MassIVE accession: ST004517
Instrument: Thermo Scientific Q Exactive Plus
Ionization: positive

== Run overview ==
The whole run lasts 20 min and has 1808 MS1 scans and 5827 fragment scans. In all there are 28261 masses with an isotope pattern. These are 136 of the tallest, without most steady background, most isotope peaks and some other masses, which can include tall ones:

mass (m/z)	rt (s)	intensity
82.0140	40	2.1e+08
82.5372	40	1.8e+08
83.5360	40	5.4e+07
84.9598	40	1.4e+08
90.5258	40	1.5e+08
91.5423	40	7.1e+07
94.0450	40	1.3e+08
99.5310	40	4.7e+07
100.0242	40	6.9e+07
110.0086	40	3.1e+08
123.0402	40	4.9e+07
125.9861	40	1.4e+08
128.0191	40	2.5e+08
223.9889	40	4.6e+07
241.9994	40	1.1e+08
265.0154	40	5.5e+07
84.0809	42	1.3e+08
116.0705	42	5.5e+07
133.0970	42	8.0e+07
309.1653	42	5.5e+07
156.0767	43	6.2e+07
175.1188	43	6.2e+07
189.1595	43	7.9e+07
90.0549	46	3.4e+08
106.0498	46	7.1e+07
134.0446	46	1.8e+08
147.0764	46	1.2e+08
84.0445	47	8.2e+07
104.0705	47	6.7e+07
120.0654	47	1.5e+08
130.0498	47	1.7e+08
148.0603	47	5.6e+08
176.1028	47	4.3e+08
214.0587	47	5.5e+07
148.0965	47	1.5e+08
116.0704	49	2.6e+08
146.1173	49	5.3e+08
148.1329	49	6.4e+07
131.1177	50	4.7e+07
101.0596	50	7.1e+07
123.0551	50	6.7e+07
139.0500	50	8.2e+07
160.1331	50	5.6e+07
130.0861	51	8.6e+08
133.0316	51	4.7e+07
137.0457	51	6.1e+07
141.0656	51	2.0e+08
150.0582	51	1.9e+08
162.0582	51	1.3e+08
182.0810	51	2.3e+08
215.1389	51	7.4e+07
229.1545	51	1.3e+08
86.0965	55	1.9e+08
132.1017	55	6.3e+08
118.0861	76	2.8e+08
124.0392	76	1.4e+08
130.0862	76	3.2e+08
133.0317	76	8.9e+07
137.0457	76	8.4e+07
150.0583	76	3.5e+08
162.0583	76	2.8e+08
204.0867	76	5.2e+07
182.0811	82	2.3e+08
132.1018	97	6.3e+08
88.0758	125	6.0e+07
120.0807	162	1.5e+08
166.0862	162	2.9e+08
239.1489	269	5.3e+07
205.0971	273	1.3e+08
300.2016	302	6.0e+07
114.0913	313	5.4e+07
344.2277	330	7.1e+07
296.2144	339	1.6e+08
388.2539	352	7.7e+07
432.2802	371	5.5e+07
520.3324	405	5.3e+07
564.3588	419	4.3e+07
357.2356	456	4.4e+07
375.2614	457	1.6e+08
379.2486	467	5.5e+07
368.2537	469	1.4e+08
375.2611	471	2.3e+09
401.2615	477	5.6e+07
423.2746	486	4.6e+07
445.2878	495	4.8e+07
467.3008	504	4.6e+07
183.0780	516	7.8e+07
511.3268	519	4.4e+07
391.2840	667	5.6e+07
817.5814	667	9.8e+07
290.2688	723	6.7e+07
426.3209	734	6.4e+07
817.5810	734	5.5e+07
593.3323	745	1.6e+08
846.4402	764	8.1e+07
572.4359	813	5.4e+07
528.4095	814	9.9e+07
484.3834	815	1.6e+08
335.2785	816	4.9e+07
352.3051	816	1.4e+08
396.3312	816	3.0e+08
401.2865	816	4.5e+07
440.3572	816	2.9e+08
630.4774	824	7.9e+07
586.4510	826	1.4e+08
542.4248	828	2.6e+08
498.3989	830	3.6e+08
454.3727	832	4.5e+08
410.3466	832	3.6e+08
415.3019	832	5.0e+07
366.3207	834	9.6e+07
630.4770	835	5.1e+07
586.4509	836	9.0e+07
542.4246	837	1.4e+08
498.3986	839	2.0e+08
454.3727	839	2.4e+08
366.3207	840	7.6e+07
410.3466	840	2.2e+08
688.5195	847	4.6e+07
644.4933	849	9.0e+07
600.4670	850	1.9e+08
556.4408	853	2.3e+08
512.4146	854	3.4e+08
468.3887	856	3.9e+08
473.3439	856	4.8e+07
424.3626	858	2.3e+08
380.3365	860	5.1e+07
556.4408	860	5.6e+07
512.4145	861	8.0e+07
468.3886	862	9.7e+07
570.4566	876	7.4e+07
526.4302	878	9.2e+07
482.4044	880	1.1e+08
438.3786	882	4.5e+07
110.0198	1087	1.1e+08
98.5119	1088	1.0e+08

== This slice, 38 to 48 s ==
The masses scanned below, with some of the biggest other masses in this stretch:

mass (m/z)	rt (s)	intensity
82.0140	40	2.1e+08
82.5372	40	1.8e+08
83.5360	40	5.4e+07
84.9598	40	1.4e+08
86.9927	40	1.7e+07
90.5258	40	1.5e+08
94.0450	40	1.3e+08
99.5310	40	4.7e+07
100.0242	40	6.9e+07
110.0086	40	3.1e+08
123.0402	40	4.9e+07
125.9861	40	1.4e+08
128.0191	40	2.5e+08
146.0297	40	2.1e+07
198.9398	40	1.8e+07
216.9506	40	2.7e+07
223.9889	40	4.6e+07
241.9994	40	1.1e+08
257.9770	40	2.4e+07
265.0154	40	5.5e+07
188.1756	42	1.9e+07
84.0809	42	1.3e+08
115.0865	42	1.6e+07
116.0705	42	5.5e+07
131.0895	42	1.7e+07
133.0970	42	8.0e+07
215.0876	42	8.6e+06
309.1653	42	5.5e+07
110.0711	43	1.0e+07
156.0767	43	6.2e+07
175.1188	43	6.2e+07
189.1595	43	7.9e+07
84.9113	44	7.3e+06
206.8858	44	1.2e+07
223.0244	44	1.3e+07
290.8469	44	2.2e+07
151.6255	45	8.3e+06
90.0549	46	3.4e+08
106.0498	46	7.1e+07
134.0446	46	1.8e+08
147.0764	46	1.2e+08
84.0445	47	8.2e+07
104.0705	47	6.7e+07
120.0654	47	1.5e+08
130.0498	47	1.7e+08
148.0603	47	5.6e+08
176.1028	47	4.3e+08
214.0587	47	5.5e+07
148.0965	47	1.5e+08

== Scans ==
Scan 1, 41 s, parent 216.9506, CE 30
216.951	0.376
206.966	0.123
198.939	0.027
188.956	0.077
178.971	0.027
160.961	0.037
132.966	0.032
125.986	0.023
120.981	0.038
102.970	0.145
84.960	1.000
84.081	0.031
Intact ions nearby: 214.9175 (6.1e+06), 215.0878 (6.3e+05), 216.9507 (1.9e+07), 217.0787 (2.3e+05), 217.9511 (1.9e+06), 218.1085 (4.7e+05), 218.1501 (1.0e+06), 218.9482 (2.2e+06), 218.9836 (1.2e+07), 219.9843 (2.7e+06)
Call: Likely inorganic or metal-containing ion.

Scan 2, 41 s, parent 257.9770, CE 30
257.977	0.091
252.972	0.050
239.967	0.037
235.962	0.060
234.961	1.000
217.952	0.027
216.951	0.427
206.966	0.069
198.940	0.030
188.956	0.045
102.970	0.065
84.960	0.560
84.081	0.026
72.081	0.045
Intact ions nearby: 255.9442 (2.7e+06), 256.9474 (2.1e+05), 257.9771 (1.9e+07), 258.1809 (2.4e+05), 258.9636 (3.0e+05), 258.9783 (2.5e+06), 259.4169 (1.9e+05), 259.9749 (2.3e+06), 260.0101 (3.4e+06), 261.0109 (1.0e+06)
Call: Likely inorganic or metal-containing ion.

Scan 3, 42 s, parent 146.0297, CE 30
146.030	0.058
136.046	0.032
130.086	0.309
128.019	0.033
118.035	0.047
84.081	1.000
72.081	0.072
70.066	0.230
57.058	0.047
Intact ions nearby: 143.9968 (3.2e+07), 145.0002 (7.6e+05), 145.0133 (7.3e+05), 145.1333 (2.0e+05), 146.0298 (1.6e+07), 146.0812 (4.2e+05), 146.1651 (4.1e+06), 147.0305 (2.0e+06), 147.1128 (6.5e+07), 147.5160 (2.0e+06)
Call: Probably not a sample metabolite as such: magnesium adduct ion, MgC3H8NO4+. A better scan would help confirm this.

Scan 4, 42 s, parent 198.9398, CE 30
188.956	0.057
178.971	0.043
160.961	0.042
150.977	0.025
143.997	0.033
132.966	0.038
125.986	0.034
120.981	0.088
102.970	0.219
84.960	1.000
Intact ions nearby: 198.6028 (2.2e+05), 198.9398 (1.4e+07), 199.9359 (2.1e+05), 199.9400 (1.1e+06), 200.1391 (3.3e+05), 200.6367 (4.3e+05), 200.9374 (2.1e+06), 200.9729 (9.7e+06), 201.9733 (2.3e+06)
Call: Likely inorganic or metal-containing ion.

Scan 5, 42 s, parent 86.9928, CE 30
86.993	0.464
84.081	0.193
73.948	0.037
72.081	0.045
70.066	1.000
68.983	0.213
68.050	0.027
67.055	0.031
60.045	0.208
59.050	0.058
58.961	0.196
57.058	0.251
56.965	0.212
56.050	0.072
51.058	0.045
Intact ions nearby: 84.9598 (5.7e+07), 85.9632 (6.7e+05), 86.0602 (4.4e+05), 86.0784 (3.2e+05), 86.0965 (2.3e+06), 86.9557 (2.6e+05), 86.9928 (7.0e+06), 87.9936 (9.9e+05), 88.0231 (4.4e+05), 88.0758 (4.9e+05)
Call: Neutral losses: H2O to 68.983, C2H4 to 58.961.

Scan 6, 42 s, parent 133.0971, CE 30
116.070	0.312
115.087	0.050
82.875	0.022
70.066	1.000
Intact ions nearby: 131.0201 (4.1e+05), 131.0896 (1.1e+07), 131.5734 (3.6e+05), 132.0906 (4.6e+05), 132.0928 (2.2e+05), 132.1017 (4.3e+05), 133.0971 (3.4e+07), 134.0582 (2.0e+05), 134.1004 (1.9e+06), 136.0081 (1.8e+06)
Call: [M+H]+ of C5H12N2O2, probably Ornithine, NCCCC(N)C(=O)O.
Peak assignments: 116.070 = C5H10NO2+ (loss of NH3); 115.087 = C5H11N2O+ (loss of H2O); 70.066 = C4H8N+ (loss of CH5NO2)
Possible structures for C5H12N2O2 [M+H]+ (probability): Ornithine, NCCCC(N)C(=O)O 0.83; other 0.17

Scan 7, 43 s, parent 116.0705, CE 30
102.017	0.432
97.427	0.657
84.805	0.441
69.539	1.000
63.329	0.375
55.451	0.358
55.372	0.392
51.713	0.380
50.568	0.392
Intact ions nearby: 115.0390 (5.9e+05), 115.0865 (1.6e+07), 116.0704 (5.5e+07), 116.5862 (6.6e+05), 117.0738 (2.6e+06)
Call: Appears at about the same time as scan 6, and together they fit one molecule, C5H12N2O2, as [M+H]+ there and [M+H-NH3]+ here. The ion is then C5H10NO2+.

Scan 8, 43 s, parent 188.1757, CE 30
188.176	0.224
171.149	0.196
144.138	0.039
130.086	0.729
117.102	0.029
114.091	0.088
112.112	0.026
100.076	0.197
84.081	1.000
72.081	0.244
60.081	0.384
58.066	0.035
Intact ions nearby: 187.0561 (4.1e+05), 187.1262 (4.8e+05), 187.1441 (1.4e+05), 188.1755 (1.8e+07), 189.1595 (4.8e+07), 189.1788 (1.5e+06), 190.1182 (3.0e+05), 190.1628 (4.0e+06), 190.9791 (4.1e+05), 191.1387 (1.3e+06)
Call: [M+H]+ of C9H21N3O, probably N1-Acetylspermidine, CC(=O)NCCCNCCCCN.
Peak assignments: 188.176 = precursor; 171.149 = C9H19N2O+ (loss of NH3); 114.091 = C6H12NO+ (loss of C3H10N2); 100.076 = C5H10NO+ (loss of C4H12N2); 84.081 = C5H10N+ (loss of C4H12N2O); 72.081 = C4H10N+ (loss of C5H12N2O); 60.081 = C3H10N+ (loss of C6H12N2O)
Possible structures for C9H21N3O [M+H]+ (probability): N1-Acetylspermidine, CC(=O)NCCCNCCCCN 0.84; other 0.16

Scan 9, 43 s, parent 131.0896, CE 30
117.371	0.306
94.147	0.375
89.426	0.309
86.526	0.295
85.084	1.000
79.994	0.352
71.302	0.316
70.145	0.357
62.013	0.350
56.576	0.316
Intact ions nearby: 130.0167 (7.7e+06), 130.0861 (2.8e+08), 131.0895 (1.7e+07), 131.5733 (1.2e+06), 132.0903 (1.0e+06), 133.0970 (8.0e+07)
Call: Composition C6H12NO2+; not identified further. The selected precursor is its M+1 isotope peak.

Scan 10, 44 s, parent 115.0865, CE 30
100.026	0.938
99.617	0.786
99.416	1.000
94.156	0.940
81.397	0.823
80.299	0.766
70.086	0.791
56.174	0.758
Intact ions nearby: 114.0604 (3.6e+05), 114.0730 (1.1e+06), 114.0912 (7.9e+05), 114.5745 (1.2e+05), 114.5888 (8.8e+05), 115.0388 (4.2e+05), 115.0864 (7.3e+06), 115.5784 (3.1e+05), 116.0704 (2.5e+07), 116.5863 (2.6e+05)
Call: Composition C5H11N2O+; not identified further. May be an in-source fragment. Some main peaks are unassigned, so the spectrum may be mixed.

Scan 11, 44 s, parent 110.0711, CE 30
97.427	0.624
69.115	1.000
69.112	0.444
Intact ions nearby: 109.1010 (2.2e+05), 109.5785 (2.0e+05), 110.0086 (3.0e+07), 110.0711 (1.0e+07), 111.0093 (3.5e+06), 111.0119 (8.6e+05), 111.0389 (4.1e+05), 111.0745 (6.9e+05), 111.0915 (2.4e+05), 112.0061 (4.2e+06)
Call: Composition C5H8N3+; not identified further. May be an in-source fragment. Some main peaks are unassigned, so the spectrum may be mixed. The spectrum may be mixed.

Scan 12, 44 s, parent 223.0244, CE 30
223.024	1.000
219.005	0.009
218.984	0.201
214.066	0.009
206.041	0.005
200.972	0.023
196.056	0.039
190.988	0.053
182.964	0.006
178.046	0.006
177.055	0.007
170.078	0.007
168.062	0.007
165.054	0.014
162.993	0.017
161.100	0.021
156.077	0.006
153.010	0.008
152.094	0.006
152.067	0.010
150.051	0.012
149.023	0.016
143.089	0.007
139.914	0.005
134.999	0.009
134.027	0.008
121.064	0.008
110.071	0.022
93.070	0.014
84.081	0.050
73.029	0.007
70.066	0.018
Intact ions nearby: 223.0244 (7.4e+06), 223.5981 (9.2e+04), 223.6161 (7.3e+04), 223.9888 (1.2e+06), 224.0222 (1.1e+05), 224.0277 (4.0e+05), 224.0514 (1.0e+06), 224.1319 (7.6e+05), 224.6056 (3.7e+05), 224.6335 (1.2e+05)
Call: Unassigned.

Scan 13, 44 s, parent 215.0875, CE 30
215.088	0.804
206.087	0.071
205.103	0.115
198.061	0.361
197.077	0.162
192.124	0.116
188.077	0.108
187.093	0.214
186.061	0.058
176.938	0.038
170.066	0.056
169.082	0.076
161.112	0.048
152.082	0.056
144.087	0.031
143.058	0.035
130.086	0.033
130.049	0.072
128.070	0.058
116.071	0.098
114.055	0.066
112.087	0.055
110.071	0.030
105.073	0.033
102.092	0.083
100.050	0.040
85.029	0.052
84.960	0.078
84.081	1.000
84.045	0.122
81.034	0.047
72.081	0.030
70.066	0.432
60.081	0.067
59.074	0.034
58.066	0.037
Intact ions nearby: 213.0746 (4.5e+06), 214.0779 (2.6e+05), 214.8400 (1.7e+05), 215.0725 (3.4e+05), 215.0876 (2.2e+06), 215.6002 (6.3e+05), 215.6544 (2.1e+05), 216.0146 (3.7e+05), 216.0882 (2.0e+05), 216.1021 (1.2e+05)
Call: Neutral losses: NH3 to 198.061, H2O to 197.077, HCN to 188.077, CO to 187.093.

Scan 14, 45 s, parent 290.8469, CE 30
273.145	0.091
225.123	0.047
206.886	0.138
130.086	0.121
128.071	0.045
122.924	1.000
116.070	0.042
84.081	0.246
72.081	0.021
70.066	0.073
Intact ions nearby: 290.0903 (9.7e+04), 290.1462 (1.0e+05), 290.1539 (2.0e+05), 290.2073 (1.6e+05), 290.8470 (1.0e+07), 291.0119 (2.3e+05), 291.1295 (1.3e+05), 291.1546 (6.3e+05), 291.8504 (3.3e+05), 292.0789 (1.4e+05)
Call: Likely inorganic or metal-containing ion. A better scan would help confirm this.

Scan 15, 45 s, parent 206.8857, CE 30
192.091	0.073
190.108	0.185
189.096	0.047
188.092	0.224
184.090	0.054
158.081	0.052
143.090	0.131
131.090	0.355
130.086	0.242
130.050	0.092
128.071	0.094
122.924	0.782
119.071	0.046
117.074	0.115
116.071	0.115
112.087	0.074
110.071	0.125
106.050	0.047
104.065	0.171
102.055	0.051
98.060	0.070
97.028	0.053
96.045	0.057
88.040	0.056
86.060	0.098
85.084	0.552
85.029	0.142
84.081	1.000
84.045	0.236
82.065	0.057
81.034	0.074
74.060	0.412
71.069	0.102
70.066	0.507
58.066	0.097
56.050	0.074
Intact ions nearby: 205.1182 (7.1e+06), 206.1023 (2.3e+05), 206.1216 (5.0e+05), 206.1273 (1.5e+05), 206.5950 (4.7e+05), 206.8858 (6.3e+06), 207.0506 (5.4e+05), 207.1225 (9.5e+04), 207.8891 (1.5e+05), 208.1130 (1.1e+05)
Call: No annotation.

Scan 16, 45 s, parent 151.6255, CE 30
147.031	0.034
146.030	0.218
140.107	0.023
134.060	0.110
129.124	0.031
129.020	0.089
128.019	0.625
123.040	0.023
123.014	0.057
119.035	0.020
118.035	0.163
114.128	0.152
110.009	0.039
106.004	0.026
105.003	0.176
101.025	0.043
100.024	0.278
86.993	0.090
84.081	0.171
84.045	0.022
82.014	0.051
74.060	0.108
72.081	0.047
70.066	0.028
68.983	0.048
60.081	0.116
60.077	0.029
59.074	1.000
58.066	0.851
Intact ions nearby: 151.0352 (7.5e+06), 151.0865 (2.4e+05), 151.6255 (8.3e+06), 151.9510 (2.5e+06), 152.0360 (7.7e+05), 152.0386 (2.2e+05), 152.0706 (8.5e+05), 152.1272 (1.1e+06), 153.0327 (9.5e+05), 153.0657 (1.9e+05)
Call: Unassigned. The spectrum may be mixed.

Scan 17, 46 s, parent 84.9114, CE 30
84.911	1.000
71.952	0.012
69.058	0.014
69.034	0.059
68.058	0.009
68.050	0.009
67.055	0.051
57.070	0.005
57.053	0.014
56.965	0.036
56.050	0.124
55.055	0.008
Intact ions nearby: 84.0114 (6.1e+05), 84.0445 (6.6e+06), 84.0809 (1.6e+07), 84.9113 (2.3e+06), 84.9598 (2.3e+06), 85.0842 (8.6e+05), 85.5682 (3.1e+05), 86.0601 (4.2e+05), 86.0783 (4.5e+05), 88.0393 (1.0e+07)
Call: Unassigned. The spectrum may be mixed.

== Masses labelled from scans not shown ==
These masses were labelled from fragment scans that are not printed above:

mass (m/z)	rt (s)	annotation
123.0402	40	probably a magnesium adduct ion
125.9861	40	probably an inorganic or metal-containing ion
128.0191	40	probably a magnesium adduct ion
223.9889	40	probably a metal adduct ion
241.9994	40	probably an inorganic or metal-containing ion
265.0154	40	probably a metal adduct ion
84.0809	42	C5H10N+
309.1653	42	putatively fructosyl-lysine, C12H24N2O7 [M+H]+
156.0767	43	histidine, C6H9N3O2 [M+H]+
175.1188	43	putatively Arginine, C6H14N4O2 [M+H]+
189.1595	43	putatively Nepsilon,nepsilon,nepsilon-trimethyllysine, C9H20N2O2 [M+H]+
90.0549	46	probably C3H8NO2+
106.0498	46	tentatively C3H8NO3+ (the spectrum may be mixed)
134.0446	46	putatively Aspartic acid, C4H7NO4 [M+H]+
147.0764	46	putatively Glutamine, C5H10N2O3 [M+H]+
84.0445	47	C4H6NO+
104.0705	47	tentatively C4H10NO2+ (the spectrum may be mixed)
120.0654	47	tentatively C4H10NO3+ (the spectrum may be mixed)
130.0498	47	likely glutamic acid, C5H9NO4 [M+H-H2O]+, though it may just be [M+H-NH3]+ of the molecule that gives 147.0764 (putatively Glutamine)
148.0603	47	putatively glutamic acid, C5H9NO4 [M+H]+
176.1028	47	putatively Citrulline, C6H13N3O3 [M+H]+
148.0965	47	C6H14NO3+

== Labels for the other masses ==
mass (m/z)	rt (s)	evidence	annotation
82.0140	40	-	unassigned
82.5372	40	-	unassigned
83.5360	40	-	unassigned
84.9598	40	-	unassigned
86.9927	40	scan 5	unassigned
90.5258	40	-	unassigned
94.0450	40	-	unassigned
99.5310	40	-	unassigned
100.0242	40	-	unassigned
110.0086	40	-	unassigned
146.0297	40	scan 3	probably a magnesium adduct ion
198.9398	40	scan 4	probably an inorganic or metal-containing ion
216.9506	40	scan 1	probably an inorganic or metal-containing ion
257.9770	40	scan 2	probably an inorganic or metal-containing ion
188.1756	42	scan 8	likely N1-Acetylspermidine, C9H21N3O [M+H]+
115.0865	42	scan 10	probably C5H11N2O+ (the spectrum may be mixed)
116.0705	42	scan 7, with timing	probably [M+H-NH3]+ of the molecule that gives 133.0970 (likely Ornithine)
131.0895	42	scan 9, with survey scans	probably an isotope peak of 130.0861
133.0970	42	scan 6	likely Ornithine, C5H12N2O2 [M+H]+
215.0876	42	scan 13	unassigned
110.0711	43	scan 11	probably C5H8N3+ (the spectrum may be mixed)
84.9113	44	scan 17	unassigned
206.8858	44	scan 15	unassigned
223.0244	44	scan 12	unassigned
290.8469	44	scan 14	probably an inorganic or metal-containing ion
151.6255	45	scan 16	unassigned
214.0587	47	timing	probably [M+K]+ of the molecule that gives 176.1028 (putatively Citrulline)

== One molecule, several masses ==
- At 42 s, 2 masses probably come from one molecule, likely Ornithine (C5H12N2O2): 133.0970 [M+H]+ and 116.0705 [M+H-NH3]+.
- At 47 s, 2 masses probably come from one molecule, putatively Citrulline (C6H13N3O3): 176.1028 [M+H]+ and 214.0587 [M+K]+.